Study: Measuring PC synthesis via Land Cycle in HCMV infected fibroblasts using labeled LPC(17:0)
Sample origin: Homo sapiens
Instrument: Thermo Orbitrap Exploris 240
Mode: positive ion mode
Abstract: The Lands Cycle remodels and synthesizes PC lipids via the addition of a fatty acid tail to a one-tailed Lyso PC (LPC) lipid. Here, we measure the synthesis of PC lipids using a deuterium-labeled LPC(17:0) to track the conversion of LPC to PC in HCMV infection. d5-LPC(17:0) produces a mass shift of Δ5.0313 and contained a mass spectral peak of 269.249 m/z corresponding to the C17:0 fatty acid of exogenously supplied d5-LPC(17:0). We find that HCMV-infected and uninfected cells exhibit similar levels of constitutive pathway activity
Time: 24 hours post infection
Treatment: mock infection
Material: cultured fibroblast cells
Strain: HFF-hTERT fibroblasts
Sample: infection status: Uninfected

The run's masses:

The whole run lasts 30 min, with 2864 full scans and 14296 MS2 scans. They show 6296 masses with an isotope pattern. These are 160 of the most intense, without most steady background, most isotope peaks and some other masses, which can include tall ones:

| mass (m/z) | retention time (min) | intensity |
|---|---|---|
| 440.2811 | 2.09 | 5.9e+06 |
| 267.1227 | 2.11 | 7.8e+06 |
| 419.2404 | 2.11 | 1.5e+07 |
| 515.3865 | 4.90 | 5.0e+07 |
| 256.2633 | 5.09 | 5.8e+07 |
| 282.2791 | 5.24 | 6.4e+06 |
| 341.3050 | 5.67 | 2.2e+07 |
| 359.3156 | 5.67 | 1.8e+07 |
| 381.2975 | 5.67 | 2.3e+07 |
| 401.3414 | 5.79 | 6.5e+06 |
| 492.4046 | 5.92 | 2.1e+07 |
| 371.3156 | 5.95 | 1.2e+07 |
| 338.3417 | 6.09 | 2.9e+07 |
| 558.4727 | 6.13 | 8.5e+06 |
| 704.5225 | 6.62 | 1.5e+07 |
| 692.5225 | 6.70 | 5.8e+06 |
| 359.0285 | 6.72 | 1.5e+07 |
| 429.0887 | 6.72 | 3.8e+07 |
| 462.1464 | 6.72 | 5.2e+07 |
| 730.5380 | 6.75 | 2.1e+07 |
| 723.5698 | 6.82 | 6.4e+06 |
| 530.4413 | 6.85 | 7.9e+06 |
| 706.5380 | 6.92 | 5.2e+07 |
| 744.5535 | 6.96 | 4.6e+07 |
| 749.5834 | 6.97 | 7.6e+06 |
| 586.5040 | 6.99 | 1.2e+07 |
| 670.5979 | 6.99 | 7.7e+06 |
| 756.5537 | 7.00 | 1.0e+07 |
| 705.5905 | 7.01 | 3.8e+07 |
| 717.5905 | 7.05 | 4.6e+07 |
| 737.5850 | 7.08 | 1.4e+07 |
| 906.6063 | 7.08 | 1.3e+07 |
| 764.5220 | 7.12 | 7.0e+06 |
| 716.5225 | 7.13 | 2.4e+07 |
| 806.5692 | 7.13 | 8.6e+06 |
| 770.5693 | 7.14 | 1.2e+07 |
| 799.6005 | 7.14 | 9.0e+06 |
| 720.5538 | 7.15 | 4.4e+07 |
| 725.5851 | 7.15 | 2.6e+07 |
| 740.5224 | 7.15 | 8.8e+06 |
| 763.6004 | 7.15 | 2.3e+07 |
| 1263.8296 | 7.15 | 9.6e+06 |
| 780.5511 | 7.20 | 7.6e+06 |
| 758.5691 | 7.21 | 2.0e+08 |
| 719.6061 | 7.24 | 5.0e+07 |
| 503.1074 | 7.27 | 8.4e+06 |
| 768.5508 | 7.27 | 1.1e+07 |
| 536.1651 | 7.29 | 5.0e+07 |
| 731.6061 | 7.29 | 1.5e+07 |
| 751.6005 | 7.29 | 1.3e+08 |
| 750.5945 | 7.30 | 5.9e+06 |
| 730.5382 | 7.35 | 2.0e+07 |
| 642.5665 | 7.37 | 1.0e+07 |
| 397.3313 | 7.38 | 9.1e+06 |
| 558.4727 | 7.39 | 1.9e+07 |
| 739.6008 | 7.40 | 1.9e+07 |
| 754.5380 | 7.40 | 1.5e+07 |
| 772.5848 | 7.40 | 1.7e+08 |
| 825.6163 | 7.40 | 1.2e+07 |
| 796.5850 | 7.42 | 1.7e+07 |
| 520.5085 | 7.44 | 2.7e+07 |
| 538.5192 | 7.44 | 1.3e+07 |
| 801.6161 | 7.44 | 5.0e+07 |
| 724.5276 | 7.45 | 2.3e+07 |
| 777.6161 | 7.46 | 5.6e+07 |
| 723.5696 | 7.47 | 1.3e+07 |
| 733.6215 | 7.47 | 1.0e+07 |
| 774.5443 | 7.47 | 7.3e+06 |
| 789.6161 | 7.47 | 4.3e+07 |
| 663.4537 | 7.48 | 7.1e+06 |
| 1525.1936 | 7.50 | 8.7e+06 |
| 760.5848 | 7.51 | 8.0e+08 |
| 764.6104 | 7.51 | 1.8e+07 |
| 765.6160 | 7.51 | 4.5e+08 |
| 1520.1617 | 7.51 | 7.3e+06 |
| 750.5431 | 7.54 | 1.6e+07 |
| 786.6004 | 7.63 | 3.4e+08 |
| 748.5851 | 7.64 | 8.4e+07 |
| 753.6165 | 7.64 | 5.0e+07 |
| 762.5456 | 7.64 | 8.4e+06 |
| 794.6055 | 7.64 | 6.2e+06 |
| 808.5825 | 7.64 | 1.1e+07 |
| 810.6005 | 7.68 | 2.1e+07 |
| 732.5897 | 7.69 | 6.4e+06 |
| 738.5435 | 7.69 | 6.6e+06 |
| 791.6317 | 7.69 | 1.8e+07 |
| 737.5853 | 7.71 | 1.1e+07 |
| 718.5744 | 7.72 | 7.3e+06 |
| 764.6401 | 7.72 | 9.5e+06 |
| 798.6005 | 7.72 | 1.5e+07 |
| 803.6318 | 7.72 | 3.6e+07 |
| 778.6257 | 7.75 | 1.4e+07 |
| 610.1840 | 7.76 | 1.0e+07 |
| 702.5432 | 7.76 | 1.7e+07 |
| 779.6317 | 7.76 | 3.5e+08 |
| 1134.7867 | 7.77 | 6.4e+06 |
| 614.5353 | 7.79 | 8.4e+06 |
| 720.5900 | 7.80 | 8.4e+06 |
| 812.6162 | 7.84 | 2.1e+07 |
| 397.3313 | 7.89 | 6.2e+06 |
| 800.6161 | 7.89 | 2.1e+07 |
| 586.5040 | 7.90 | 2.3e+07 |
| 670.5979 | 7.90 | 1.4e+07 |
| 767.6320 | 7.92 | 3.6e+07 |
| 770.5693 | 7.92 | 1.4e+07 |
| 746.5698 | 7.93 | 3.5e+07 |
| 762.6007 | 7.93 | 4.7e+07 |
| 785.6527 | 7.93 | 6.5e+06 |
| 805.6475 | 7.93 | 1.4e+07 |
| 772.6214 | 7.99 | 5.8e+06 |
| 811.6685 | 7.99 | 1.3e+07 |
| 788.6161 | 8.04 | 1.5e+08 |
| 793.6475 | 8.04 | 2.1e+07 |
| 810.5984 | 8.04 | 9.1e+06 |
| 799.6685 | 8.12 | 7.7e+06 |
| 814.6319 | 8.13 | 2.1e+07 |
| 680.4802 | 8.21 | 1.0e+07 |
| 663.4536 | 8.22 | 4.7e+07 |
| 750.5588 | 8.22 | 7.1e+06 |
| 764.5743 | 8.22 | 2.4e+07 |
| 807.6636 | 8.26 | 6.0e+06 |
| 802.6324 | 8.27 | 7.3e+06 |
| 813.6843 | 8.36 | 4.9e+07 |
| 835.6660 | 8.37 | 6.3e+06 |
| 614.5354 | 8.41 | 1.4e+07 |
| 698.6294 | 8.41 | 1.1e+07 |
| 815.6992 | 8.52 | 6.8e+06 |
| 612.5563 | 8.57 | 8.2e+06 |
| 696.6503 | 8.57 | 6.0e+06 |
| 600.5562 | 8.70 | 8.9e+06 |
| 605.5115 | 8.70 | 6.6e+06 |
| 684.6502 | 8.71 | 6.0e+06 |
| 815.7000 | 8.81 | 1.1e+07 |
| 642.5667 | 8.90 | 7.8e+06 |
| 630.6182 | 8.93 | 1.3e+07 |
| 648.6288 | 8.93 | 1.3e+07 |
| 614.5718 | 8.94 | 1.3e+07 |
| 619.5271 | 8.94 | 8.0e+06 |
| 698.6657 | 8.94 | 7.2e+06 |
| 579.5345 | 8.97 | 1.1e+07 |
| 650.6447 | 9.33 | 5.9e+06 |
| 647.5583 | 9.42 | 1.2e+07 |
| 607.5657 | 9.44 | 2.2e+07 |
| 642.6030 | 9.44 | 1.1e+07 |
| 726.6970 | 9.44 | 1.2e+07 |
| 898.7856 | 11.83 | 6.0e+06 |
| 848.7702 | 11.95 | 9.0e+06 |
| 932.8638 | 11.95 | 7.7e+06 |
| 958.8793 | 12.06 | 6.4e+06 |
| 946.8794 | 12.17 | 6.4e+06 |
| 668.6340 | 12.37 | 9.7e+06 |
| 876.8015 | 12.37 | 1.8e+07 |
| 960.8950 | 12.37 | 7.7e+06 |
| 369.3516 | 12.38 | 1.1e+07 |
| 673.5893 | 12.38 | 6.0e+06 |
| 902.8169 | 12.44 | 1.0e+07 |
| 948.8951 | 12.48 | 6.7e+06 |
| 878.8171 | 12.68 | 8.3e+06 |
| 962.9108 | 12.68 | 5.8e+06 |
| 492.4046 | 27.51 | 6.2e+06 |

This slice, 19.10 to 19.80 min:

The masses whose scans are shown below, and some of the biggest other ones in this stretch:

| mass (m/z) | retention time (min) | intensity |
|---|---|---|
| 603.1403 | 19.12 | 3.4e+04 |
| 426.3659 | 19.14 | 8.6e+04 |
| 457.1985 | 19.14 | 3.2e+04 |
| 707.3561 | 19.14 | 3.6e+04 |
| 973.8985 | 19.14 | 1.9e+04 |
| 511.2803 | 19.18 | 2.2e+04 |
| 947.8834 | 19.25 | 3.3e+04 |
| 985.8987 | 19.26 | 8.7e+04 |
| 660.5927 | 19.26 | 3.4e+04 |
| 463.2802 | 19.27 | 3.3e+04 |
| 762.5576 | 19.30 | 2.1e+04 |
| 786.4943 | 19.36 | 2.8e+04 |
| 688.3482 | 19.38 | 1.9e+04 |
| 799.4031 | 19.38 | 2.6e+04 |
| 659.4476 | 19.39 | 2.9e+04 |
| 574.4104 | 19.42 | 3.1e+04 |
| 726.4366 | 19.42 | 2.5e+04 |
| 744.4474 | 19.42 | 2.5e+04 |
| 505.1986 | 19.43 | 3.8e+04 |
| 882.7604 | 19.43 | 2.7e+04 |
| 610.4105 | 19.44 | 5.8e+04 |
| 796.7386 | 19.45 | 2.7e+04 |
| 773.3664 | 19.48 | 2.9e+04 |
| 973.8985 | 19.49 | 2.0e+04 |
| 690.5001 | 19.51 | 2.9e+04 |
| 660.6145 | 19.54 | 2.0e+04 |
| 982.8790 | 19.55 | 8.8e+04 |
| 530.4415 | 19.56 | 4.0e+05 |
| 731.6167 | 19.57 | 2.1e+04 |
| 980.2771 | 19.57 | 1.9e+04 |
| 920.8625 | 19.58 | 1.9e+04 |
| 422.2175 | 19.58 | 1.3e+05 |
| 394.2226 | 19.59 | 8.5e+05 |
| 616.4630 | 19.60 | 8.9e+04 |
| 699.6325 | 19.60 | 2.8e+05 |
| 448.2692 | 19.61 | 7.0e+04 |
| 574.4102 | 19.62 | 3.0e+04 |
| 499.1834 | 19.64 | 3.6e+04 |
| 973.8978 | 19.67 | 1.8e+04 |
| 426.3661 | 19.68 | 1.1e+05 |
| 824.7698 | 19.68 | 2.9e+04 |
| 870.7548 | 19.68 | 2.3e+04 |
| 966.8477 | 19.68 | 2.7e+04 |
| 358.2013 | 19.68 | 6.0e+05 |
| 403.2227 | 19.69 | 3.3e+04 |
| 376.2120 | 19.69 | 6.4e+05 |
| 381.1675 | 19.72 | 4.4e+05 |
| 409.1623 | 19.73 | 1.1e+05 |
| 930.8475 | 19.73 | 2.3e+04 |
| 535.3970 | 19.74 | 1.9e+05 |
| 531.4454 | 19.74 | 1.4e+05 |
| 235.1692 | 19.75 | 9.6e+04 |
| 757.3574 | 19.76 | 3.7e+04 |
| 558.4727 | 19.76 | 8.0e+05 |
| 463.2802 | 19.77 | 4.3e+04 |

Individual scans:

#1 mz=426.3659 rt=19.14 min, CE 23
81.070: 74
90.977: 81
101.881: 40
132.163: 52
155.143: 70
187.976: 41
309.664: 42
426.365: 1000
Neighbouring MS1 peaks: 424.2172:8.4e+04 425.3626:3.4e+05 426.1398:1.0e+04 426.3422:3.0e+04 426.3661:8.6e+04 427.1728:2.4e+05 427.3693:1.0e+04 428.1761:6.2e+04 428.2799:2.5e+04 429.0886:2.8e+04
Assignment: The ion is C26H49O4+. The selected precursor is its M+1 isotope peak.

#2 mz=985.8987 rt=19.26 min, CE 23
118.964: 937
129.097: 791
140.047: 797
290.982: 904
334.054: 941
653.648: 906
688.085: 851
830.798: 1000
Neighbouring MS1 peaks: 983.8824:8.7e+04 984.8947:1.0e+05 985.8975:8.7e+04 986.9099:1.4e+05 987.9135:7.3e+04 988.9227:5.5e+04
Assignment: Tentative composition C63H118NO6+. The selected precursor is its M+1 isotope peak.

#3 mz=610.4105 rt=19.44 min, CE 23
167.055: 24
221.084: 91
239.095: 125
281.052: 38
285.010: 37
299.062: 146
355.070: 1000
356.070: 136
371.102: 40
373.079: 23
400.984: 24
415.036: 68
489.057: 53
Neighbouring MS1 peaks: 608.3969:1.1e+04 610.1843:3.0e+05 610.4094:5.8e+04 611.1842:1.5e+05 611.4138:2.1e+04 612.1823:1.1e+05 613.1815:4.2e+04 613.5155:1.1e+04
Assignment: Reads as siloxane background ion. The spectrum may be mixed.

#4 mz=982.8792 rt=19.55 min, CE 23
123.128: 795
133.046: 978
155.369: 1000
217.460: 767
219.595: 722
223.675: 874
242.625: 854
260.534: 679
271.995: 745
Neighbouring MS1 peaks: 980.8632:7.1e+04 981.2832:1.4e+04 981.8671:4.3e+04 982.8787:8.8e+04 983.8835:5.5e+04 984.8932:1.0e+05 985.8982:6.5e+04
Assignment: Tentative composition C63H116NO6+. Much of the strong signal is not assigned to this ion.

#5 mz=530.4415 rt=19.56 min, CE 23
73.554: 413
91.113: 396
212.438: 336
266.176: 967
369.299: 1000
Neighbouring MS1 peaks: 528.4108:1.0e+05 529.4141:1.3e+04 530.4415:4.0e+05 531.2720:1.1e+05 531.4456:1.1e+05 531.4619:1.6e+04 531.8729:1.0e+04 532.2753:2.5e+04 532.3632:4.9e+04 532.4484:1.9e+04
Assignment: Tentative composition C30H60NO6+.
Annotated peaks:
  m/z 266.176 C15H24NO3+
  m/z 369.299 C22H41O4+

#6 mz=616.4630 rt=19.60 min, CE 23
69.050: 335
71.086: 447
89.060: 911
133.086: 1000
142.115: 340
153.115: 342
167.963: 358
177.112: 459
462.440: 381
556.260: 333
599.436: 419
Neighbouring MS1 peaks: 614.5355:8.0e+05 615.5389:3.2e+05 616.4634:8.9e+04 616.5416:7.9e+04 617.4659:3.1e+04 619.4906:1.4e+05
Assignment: The ion is C30H66NO11+.
Annotated peaks:
  m/z 71.086 C5H11+
  m/z 89.060 C4H9O2+
  m/z 133.086 C6H13O3+
  m/z 177.112 C8H17O4+
  m/z 599.436 C30H63O11+ (loss of NH3)

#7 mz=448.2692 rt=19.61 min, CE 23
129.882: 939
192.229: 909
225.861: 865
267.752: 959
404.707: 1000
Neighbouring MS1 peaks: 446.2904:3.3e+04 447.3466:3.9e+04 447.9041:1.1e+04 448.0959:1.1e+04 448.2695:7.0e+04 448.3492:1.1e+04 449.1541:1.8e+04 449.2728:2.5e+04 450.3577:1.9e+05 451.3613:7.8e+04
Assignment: Tentative composition C25H38NO6+. Much of the strong signal is not assigned to this ion.

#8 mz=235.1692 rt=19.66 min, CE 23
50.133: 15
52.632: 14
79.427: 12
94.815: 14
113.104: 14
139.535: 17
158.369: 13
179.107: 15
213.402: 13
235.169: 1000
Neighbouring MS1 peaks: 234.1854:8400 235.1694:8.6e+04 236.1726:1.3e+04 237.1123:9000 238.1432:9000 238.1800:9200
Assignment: Tentative composition C15H23O2+. This scan alone may not settle the call.

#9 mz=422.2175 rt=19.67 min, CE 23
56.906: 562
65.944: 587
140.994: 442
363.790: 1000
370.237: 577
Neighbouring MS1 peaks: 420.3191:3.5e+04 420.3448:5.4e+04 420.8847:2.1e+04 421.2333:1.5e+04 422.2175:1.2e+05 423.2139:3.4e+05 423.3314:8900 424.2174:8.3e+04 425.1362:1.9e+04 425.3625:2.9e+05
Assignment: Tentative composition C22H32NO7+. This scan alone may not settle the call. Much of the strong signal is not assigned to this ion.

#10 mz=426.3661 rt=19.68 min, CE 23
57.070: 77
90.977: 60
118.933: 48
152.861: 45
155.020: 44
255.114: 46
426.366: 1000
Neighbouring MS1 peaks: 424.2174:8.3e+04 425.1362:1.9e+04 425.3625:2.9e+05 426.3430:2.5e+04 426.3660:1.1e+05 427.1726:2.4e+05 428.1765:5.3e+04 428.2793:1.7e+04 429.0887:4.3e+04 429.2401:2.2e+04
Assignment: The ion is C26H49O4+. The selected precursor is its M+1 isotope peak.

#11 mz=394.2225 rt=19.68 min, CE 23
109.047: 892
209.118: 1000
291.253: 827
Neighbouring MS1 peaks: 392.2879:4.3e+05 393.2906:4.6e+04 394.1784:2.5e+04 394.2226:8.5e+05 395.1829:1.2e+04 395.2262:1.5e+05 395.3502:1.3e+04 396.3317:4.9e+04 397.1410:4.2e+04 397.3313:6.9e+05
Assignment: Tentative composition C21H32NO6+. Another ion of the same compound would help confirm this.

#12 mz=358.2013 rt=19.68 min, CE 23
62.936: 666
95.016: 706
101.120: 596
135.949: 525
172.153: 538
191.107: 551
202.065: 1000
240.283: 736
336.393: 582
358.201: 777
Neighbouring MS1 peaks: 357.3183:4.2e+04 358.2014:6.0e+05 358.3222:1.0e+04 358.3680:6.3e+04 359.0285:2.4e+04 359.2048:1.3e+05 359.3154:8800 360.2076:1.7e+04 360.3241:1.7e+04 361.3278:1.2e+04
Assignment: Tentative composition C21H28NO4+. This scan alone may not settle the call.

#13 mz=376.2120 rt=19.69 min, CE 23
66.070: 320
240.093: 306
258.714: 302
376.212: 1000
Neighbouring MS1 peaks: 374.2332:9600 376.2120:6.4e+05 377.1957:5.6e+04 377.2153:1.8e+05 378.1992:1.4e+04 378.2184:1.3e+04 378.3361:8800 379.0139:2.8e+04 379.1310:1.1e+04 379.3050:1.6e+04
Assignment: Tentative composition C21H30NO5+. This scan alone may not settle the call.

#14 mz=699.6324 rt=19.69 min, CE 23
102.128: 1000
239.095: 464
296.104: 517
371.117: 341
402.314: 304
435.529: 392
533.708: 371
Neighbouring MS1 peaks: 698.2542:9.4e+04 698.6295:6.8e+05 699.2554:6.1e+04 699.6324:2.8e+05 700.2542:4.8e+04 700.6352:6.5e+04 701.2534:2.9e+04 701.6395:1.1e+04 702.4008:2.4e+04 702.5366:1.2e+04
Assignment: The ion is C42H84NO6+. The selected precursor is its M+1 isotope peak.

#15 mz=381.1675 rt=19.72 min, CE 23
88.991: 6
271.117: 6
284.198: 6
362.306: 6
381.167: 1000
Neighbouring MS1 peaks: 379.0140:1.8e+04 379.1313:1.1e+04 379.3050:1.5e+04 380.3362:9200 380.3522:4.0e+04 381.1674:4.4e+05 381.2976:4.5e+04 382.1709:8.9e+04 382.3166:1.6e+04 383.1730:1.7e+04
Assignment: Tentative composition C21H26NaO5+. Another ion of the same compound would help confirm this.

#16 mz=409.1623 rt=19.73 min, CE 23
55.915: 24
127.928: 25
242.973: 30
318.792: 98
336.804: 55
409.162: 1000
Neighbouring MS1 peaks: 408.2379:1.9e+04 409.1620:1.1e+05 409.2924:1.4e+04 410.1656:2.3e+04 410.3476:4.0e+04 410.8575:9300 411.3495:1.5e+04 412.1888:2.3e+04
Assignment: Tentative composition C22H26NaO6+. Another ion of the same compound would help confirm this.

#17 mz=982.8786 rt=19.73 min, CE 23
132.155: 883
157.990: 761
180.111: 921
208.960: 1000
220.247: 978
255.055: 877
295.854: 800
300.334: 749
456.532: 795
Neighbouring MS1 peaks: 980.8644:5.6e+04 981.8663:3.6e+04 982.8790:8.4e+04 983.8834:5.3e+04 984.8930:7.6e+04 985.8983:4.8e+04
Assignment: Tentative composition C63H116NO6+. This scan alone may not settle the call. Much of the strong signal is not assigned to this ion.

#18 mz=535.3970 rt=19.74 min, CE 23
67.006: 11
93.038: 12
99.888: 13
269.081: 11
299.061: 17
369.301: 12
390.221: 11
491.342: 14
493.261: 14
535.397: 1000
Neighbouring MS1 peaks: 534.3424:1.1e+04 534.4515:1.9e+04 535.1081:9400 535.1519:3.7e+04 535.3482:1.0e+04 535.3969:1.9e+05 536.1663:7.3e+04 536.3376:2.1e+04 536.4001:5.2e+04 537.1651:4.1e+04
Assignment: Tentative composition C30H56NaO6+. Another ion of the same compound would help confirm this.

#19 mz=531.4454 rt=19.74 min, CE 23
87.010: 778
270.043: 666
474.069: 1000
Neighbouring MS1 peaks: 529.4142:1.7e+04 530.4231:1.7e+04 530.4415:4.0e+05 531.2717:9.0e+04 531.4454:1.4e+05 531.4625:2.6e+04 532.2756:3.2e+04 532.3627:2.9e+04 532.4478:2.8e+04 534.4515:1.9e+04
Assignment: Tentative composition C30H60NO6+. The selected precursor is its M+1 isotope peak.

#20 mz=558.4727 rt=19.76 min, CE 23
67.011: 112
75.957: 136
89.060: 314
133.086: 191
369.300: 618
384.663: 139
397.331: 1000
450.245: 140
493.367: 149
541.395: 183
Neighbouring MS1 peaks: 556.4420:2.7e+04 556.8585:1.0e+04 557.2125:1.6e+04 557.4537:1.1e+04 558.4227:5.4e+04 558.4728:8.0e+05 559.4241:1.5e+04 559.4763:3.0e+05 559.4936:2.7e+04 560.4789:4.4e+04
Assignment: Tentative composition C32H64NO6+.
Annotated peaks:
  m/z 369.300 C22H41O4+
  m/z 397.331 C24H45O4+

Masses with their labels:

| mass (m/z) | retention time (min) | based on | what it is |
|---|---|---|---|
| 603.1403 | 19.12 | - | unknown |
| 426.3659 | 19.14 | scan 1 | perhaps an isotope peak of C26H49O4+ |
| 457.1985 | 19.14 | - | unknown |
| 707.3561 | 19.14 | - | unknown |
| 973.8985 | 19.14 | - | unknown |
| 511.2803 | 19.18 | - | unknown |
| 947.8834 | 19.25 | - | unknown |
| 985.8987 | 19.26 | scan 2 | perhaps an isotope peak of C63H118NO6+ |
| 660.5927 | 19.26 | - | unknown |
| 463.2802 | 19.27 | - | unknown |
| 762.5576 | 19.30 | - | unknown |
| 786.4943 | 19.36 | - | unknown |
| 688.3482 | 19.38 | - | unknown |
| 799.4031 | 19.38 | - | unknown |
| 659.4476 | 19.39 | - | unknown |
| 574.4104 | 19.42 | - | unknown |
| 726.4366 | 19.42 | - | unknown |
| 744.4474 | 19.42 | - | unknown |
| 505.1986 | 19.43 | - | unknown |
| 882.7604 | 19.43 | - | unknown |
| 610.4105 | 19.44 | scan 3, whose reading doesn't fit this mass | unknown |
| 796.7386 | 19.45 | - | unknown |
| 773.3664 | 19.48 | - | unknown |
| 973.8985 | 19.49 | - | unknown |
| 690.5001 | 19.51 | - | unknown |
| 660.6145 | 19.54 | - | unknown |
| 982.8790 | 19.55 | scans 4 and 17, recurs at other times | tentatively C63H116NO6+ (the spectrum may be mixed) (perhaps background, or a peak's tail) |
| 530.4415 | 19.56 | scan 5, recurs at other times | tentatively C30H60NO6+ (perhaps background, or a peak's tail) |
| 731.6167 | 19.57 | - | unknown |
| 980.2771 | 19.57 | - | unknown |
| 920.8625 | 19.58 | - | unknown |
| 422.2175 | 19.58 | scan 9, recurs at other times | tentatively C22H32NO7+ (the spectrum may be mixed) (perhaps background, or a peak's tail) |
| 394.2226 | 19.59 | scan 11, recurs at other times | tentatively C21H32NO6+ (perhaps background, or a peak's tail) |
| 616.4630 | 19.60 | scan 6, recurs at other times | C30H66NO11+ (perhaps background, or a peak's tail) |
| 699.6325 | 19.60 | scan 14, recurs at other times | perhaps an isotope peak of C42H84NO6+ (perhaps background, or a peak's tail) |
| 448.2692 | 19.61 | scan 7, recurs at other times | tentatively C25H38NO6+ (the spectrum may be mixed) (perhaps background, or a peak's tail) |
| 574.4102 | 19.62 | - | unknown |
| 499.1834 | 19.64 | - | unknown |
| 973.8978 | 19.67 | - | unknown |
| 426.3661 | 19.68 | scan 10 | perhaps an isotope peak of C26H49O4+ |
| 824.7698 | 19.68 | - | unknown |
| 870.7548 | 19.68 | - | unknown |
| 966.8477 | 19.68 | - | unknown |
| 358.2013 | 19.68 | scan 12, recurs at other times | tentatively C21H28NO4+ (perhaps background, or a peak's tail) |
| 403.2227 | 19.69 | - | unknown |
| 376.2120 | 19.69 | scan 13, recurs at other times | tentatively C21H30NO5+ (perhaps background, or a peak's tail) |
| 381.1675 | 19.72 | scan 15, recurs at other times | tentatively C21H26NaO5+ (perhaps background, or a peak's tail) |
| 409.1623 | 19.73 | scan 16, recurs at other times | tentatively C22H26NaO6+ (perhaps background, or a peak's tail) |
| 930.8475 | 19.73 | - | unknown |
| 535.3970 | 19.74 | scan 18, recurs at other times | tentatively C30H56NaO6+ (perhaps background, or a peak's tail) |
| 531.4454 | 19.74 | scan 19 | perhaps an isotope peak of C30H60NO6+ |
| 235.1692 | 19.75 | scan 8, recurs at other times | tentatively C15H23O2+ (perhaps background, or a peak's tail) |
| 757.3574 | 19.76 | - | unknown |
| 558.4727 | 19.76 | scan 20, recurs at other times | tentatively C32H64NO6+ (perhaps background, or a peak's tail) |
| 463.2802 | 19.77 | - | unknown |